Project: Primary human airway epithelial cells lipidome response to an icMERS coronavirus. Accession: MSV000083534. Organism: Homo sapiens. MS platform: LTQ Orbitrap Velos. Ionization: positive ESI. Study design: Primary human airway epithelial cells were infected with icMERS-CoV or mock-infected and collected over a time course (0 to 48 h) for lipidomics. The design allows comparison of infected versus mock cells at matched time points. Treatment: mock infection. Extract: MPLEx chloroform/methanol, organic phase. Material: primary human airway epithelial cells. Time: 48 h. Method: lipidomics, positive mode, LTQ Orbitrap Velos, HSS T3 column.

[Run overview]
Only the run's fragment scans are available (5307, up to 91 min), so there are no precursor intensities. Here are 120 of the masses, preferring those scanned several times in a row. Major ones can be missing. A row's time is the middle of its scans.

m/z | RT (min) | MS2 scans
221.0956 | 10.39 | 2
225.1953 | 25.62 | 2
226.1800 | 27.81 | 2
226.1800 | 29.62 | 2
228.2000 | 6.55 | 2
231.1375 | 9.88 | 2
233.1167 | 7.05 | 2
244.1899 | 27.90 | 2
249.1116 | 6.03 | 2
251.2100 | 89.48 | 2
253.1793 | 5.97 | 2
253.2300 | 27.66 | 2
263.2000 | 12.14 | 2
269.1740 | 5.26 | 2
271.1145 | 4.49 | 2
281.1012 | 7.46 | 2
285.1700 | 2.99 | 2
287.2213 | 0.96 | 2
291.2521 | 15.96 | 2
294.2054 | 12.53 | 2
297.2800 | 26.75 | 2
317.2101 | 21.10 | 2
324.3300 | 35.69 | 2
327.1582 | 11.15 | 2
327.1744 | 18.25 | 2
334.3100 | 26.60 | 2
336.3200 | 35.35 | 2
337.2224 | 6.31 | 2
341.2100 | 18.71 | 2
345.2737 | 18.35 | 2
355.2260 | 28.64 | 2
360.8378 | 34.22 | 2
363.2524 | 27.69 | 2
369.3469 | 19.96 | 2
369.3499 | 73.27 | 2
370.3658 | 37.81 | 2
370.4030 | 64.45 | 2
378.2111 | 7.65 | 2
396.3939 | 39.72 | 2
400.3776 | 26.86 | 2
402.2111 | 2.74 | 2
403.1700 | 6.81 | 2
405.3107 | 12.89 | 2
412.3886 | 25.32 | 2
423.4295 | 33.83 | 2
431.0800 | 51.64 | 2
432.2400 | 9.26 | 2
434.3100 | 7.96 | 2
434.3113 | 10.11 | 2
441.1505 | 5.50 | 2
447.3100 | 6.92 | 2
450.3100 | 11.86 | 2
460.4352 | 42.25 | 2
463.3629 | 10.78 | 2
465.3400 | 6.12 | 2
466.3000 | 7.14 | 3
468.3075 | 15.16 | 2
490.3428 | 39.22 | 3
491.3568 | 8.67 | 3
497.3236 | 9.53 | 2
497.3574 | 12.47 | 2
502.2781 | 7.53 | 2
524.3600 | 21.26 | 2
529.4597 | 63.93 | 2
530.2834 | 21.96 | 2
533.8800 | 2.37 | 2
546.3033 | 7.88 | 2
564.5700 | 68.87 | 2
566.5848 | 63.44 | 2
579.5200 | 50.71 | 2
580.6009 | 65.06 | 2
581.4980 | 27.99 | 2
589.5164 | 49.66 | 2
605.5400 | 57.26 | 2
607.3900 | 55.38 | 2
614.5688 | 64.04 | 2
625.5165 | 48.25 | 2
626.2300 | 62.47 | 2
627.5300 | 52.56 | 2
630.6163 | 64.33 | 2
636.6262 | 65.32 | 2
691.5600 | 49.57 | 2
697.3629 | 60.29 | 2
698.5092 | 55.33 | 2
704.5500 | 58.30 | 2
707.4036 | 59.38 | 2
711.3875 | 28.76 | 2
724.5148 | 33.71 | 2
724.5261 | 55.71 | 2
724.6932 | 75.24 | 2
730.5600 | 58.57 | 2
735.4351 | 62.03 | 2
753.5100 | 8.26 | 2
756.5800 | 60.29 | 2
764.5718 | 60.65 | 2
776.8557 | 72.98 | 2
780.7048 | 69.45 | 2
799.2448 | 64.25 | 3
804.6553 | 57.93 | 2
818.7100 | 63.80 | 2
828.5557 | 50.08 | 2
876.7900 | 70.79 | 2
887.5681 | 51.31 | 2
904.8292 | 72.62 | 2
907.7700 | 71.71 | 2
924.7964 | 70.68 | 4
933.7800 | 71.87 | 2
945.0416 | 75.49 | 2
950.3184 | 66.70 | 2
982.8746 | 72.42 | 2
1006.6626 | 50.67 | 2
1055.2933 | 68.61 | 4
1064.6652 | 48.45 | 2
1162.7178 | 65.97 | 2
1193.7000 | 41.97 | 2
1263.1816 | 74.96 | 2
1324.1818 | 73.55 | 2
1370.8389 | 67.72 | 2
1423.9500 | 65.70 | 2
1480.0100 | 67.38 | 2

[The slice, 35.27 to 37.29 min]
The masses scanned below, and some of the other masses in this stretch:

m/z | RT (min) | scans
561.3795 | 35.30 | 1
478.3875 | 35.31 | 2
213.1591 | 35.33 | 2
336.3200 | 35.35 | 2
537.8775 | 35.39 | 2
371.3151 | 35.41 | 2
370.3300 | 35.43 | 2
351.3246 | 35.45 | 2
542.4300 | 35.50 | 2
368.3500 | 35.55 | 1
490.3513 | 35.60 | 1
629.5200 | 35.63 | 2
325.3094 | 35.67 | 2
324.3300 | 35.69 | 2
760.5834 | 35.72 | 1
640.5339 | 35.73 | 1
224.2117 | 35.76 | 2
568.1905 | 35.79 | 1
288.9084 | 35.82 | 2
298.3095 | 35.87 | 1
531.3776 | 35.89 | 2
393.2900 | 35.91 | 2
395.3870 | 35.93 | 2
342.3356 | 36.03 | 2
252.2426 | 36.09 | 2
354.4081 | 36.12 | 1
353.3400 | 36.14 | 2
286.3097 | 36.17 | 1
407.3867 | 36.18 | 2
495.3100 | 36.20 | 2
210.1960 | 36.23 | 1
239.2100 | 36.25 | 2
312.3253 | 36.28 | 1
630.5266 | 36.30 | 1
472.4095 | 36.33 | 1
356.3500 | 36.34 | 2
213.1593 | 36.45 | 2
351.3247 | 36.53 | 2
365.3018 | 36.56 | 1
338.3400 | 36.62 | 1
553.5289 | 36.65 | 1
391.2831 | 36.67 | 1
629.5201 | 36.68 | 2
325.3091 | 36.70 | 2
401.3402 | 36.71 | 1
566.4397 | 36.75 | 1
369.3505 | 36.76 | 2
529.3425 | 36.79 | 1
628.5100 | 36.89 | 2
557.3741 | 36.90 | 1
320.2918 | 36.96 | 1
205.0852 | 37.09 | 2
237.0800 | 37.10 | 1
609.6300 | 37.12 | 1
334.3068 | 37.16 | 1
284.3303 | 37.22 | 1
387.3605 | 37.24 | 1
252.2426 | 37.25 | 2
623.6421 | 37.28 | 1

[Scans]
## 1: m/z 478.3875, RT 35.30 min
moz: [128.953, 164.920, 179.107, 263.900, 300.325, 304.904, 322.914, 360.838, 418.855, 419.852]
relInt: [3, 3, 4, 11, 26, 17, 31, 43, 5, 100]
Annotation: Tentative composition C29H52NO4+. A better scan would help confirm this. Some main peaks are unassigned, so the spectrum may be mixed.

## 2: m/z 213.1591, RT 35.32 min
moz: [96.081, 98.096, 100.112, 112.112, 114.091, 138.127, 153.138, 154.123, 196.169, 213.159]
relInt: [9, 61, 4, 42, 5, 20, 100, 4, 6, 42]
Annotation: C11H21N2O2+; most likely C11H20N2O2 as [M+H]+. No structure assigned.
Annotated peaks:
m/z 213.159 C11H21N2O2+ (precursor)
m/z 154.123 C9H16NO+ (loss of C2H5NO)
m/z 153.138 C9H17N2+ (loss of C2H4O2)
m/z 138.127 C9H16N+ (loss of C2H5NO2)
m/z 114.091 C6H12NO+ (loss of C5H9NO)
m/z 112.112 C7H14N+
m/z 98.096 C6H12N+
m/z 96.081 C6H10N+

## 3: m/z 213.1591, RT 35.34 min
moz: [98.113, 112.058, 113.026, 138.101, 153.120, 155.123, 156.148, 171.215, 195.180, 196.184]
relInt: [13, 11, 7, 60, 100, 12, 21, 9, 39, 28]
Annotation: The ion is C11H21N2O2+. A better scan would help confirm this. Some main peaks are unassigned, so the spectrum may be mixed.

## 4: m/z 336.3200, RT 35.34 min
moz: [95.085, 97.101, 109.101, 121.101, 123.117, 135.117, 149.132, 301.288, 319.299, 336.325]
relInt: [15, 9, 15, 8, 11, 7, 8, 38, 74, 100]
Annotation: By mass alone: 135.117 C10H15+, 123.117 C9H15+, 121.101 C9H13+, 109.101 C8H13+, 97.101 C7H13+, 95.085 C7H11+. Formula: undetermined. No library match.

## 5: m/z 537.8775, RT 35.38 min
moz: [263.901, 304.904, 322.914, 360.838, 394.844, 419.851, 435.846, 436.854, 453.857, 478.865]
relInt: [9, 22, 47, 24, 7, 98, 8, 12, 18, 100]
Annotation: Likely inorganic or metal-containing ion.

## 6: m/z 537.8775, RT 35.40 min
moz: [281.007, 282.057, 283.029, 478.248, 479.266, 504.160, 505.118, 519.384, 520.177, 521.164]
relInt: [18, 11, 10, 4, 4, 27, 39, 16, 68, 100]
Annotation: Likely inorganic or metal-containing ion. A better scan would help confirm this.

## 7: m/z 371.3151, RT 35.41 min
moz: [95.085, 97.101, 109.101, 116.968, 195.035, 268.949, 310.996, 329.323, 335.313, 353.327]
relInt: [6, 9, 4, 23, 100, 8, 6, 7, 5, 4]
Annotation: By mass alone: 97.101 C7H13+, 95.085 C7H11+. Formula: undetermined. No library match.

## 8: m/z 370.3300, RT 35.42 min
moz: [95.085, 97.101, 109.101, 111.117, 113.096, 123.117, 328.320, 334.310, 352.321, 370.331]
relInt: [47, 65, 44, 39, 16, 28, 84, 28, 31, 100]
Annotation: C22H44NO3+; most likely C22H43NO3 as [M+H]+. No structure assigned.
Annotated peaks:
m/z 370.331 C22H44NO3+ (precursor)
m/z 352.321 C22H42NO2+ (loss of H2O)
m/z 334.310 C22H40NO+ (loss of 2 H2O)
m/z 328.320 C20H42NO2+ (loss of C2H2O)
m/z 123.117 C9H15+
m/z 113.096 C7H13O+
m/z 111.117 C8H15+
m/z 109.101 C8H13+
m/z 97.101 C7H13+
m/z 95.085 C7H11+

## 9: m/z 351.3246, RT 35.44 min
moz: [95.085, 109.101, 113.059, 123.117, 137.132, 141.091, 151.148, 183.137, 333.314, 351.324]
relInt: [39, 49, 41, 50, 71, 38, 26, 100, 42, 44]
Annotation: The ion is C23H43O2+.
Annotated peaks:
m/z 351.324 C23H43O2+ (precursor)
m/z 333.314 C23H41O+ (loss of H2O)
m/z 183.137 C11H19O2+
m/z 151.148 C11H19+
m/z 141.091 C8H13O2+
m/z 137.132 C10H17+
m/z 123.117 C9H15+
m/z 113.059 C6H9O2+
m/z 109.101 C8H13+
m/z 95.085 C7H11+

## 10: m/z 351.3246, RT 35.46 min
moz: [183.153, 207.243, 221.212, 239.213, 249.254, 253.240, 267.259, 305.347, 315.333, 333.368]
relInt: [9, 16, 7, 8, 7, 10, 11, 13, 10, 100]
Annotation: The ion is C23H43O2+. A better scan would help confirm this. Some main peaks are unassigned, so the spectrum may be mixed.

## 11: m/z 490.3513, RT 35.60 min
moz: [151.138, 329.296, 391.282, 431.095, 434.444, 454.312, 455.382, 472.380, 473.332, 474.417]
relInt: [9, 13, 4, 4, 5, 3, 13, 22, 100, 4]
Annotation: Tentative composition C29H48NO5+.

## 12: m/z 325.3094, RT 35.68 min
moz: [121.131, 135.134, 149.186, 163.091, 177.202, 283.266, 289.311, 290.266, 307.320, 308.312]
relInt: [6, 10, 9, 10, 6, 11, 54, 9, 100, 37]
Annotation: The ion is C21H41O2+. A better scan would help confirm this. Some main peaks are unassigned, so the spectrum may be mixed.

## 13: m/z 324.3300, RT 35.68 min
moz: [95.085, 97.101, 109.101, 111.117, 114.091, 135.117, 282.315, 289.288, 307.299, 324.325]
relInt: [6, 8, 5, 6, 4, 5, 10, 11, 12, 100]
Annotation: By mass alone: 114.091 C6H12NO+, 111.117 C8H15+, 109.101 C8H13+, 97.101 C7H13+, 95.085 C7H11+. Formula: undetermined. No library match.

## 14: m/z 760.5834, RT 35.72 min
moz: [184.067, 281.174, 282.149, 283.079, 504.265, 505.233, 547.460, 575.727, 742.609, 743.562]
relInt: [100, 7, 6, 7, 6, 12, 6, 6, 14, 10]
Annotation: The ion is C42H83NO8P+. Some main peaks are unassigned, so the spectrum may be mixed.

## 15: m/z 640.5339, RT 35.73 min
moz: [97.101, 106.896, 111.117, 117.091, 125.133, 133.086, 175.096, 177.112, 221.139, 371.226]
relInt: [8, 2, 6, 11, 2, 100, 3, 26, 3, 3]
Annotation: Tentatively CCCCCCCCCCCCCCCCCCOCCOCCOCCOCCOCCOCCOCCOCCO or a related isomer (C34H70O9, [M+NH4]+).
Annotated peaks:
m/z 117.091 C6H13O2+
m/z 111.117 C8H15+
m/z 97.101 C7H13+

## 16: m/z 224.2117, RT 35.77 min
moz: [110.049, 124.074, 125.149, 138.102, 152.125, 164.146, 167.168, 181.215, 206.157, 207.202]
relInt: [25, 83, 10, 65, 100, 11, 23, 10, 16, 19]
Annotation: The ion is C13H26N3+. A better scan would help confirm this. Some main peaks are unassigned, so the spectrum may be mixed.

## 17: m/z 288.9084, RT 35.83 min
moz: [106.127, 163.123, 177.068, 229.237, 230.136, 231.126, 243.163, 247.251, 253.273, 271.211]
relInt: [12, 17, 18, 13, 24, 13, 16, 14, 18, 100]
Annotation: Likely inorganic or metal-containing ion. A better scan would help confirm this.

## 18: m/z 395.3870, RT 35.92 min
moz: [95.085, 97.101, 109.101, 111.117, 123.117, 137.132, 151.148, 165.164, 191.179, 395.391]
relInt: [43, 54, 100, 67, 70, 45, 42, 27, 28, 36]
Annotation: C26H51O2+; most likely C26H50O2 as [M+H]+. No structure assigned.
Annotated peaks:
m/z 395.391 C26H51O2+ (precursor)
m/z 191.179 C14H23+
m/z 165.164 C12H21+
m/z 151.148 C11H19+
m/z 137.132 C10H17+
m/z 123.117 C9H15+
m/z 111.117 C8H15+
m/z 109.101 C8H13+
m/z 97.101 C7H13+
m/z 95.085 C7H11+

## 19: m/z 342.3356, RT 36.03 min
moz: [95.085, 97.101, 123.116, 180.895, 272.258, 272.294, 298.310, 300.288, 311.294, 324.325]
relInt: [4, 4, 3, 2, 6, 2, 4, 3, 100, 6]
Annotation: The ion is C21H44NO2+.
Annotated peaks:
m/z 324.325 C21H42NO+ (loss of H2O)
m/z 311.294 C20H39O2+ (loss of CH5N)
m/z 272.258 C16H34NO2+ (loss of C5H10)
m/z 95.085 C7H11+

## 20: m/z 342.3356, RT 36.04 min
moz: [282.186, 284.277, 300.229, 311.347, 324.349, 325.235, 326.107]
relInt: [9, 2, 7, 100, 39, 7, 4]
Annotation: Tentative composition C21H44NO2+. Some main peaks are unassigned, so the spectrum may be mixed.

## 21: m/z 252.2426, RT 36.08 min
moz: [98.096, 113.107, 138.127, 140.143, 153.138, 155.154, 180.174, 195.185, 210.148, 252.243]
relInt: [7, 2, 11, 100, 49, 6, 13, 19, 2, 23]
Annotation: C15H30N3+; most likely C15H29N3 as [M+H]+. No structure assigned.
Annotated peaks:
m/z 252.243 C15H30N3+ (precursor)
m/z 195.185 C12H23N2+ (loss of C3H7N)
m/z 180.174 C12H22N+ (loss of C3H8N2)
m/z 155.154 C9H19N2+ (loss of C6H11N)
m/z 153.138 C9H17N2+ (loss of C6H13N)
m/z 140.143 C9H18N+
m/z 138.127 C9H16N+
m/z 98.096 C6H12N+

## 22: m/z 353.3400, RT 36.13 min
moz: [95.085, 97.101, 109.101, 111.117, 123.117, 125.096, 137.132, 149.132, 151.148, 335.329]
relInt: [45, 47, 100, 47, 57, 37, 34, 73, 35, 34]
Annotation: C23H45O2+; most likely C23H44O2 as [M+H]+. No structure assigned.
Annotated peaks:
m/z 335.329 C23H43O+ (loss of H2O)
m/z 151.148 C11H19+
m/z 149.132 C11H17+
m/z 137.132 C10H17+
m/z 125.096 C8H13O+
m/z 123.117 C9H15+
m/z 111.117 C8H15+
m/z 109.101 C8H13+
m/z 97.101 C7H13+
m/z 95.085 C7H11+

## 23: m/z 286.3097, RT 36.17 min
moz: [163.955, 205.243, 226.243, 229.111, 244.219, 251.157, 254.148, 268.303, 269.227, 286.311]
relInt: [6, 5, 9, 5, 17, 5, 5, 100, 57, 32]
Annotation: Tentative composition C18H40NO+.

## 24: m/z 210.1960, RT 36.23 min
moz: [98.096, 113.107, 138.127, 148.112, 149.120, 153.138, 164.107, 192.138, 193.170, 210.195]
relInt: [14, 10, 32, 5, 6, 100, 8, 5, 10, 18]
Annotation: C12H24N3+; most likely C12H23N3 as [M+H]+. No structure assigned.
Annotated peaks:
m/z 210.195 C12H24N3+ (precursor)
m/z 193.170 C12H21N2+ (loss of NH3)
m/z 153.138 C9H17N2+ (loss of C3H7N)
m/z 138.127 C9H16N+ (loss of C3H8N2)
m/z 113.107 C6H13N2+ (loss of C6H11N)
m/z 98.096 C6H12N+

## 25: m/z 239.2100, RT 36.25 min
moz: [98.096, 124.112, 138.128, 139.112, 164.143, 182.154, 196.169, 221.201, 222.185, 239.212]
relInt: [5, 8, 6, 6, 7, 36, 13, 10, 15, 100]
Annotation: C14H27N2O+; most likely C14H26N2O as [M+H]+. No structure assigned.
Annotated peaks:
m/z 239.212 C14H27N2O+ (precursor)
m/z 222.185 C14H24NO+ (loss of NH3)
m/z 221.201 C14H25N2+ (loss of H2O)
m/z 196.169 C12H22NO+ (loss of C2H5N)
m/z 182.154 C11H20NO+ (loss of C3H7N)
m/z 164.143 C11H18N+ (loss of C3H9NO)
m/z 139.112 C9H15O+
m/z 138.128 C9H16N+
m/z 124.112 C8H14N+
m/z 98.096 C6H12N+

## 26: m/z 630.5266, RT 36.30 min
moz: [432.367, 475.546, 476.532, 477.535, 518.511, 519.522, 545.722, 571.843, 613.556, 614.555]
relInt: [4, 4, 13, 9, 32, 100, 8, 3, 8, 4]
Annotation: Likely inorganic or metal-containing ion.

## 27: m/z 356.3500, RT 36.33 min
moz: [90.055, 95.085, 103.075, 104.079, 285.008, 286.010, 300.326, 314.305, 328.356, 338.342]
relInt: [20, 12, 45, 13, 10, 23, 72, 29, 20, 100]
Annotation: C22H46NO2+; most likely C22H45NO2 as [M+H]+. No structure assigned.
Annotated peaks:
m/z 338.342 C22H44NO+ (loss of H2O)
m/z 328.356 C21H46NO+ (loss of CO)
m/z 314.305 C19H40NO2+ (loss of C3H6)
m/z 300.326 C19H42NO+ (loss of C3H4O)
m/z 103.075 C5H11O2+
m/z 95.085 C7H11+
m/z 90.055 C3H8NO2+
Candidates for C22H45NO2 [M+H]+, with the chance of each:
6% CCCCCCCCCCCCCCCCCCCNC(C)C(=O)O (in silico)
5% 6-(hexadecylamino)hexanoic acid, CCCCCCCCCCCCCCCCNCCCCCC(=O)O
4% 2-(hexadecylamino)-4-methylpentanoic acid, CCCCCCCCCCCCCCCCNC(CC(C)C)C(=O)O
3% N-(4-hydroxybutyl)octadecanamide, CCCCCCCCCCCCCCCCCC(=O)NCCCCO
82% none of these

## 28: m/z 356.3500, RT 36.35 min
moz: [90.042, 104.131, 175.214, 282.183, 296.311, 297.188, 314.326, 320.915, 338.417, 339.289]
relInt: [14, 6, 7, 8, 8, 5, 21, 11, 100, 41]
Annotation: Tentative composition C22H46NO2+. A better scan would help confirm this. Some main peaks are unassigned, so the spectrum may be mixed.

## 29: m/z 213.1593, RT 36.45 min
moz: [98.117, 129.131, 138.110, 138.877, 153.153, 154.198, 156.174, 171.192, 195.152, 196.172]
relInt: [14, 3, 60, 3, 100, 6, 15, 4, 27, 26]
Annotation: The ion is C11H21N2O2+. A better scan would help confirm this. Some main peaks are unassigned, so the spectrum may be mixed.

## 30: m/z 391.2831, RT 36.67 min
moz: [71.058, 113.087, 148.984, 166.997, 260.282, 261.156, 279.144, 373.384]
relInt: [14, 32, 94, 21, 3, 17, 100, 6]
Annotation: The ion is C24H39O4+. A better scan would help confirm this. Some main peaks are unassigned, so the spectrum may be mixed.

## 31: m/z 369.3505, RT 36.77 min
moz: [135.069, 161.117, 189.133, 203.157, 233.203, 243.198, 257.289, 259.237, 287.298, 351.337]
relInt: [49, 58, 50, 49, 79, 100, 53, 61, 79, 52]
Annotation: The ion is C27H45+. A better scan would help confirm this. Some main peaks are unassigned, so the spectrum may be mixed.

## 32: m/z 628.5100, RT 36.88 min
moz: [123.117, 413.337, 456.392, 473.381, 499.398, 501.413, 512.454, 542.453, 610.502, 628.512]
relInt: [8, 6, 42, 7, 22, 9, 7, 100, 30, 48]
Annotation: Mass differences fit H2O to 610.502. By mass alone: 123.117 C9H15+. Formula: undetermined. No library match.

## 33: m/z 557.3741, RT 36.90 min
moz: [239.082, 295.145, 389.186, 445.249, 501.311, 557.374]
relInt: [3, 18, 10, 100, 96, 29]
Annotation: Mass differences fit C4H8 to 501.311. Formula candidates: C34H54O4P+, score 0.24. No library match.

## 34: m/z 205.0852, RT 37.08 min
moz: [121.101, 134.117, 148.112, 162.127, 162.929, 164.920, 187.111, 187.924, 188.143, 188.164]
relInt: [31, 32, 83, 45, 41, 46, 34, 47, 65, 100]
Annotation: Tentative composition C12H13O3+. The call may need more than this one scan.

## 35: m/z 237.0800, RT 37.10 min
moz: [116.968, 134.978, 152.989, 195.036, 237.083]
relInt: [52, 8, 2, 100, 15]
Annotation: Likely inorganic or metal-containing ion.

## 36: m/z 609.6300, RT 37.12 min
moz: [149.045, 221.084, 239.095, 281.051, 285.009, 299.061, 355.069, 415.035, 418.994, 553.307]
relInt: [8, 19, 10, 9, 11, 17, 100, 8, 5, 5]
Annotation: Likely siloxane background ion.

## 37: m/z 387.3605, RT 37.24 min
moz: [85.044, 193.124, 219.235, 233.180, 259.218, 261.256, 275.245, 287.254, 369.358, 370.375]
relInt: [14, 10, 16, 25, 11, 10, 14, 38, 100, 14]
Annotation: Tentative composition C27H47O+. Some main peaks are unassigned, so the spectrum may be mixed.

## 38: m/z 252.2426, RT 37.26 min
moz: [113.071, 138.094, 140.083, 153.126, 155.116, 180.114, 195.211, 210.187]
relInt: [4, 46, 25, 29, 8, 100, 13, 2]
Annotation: The ion is C15H30N3+. A better scan would help confirm this. Some main peaks are unassigned, so the spectrum may be mixed.

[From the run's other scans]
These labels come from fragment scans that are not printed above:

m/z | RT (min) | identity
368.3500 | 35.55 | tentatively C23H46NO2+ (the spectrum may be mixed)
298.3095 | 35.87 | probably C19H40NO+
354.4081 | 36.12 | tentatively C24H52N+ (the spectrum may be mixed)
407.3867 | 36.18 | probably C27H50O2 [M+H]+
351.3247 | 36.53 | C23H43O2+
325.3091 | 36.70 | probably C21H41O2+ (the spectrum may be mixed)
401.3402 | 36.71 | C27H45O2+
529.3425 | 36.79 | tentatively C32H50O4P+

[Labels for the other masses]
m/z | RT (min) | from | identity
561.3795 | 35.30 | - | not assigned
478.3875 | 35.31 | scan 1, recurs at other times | tentatively C29H52NO4+ (the spectrum may be mixed) (perhaps background, or a peak's tail)
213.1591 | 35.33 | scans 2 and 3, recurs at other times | probably C11H20N2O2 [M+H]+ (perhaps background, or a peak's tail)
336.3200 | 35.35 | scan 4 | not assigned
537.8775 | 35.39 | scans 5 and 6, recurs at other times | probably an inorganic or metal-containing ion (perhaps background, or a peak's tail)
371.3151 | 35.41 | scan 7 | not assigned
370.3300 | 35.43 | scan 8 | probably C22H43NO3 [M+H]+
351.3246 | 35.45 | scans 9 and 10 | C23H43O2+
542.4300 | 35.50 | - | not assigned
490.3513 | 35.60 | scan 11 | tentatively C29H48NO5+
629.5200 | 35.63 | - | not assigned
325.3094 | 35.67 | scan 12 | probably C21H41O2+ (the spectrum may be mixed)
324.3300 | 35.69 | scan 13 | not assigned
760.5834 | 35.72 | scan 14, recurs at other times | probably C42H83NO8P+ (the spectrum may be mixed) (perhaps background, or a peak's tail)
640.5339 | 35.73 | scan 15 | tentatively CCCCCCCCCCCCCCCCCCOCCOCCOCCOCCOCCOCCOCCOCCO or an isomer, C34H70O9 [M+NH4]+, usually a lab contaminant
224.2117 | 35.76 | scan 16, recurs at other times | probably C13H26N3+ (the spectrum may be mixed) (perhaps background, or a peak's tail)
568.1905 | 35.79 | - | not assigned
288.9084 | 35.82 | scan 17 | probably an inorganic or metal-containing ion
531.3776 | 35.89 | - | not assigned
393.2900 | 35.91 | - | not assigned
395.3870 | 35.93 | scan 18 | probably C26H50O2 [M+H]+
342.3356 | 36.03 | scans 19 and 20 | C21H44NO2+
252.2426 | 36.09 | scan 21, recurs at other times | probably C15H29N3 [M+H]+ (perhaps background, or a peak's tail)
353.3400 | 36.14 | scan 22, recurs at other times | probably C23H44O2 [M+H]+ (perhaps background, or a peak's tail)
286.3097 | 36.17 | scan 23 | tentatively C18H40NO+
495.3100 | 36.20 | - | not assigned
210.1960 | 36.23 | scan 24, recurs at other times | probably C12H23N3 [M+H]+ (perhaps background, or a peak's tail)
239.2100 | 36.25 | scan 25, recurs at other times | probably C14H26N2O [M+H]+ (perhaps background, or a peak's tail)
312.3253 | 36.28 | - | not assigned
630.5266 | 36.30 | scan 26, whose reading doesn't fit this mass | not assigned
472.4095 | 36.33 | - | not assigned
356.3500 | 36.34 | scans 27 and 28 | probably C22H45NO2 [M+H]+
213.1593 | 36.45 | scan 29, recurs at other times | probably C11H21N2O2+ (the spectrum may be mixed) (perhaps background, or a peak's tail)
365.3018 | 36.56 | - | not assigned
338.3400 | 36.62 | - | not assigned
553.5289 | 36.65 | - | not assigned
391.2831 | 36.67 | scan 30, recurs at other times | probably C24H39O4+ (the spectrum may be mixed) (perhaps background, or a peak's tail)
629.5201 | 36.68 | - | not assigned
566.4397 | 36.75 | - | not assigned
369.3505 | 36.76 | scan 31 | probably C27H45+ (the spectrum may be mixed)
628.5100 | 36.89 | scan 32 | not assigned
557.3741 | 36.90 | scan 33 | not assigned
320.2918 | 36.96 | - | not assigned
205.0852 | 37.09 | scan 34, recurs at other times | tentatively C12H13O3+ (perhaps background, or a peak's tail)
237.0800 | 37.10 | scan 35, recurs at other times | probably an inorganic or metal-containing ion (perhaps background, or a peak's tail)
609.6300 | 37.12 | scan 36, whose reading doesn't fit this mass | not assigned
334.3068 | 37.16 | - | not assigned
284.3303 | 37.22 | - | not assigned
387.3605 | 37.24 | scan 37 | tentatively C27H47O+ (the spectrum may be mixed)
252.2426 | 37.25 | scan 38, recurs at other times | probably C15H30N3+ (the spectrum may be mixed) (perhaps background, or a peak's tail)
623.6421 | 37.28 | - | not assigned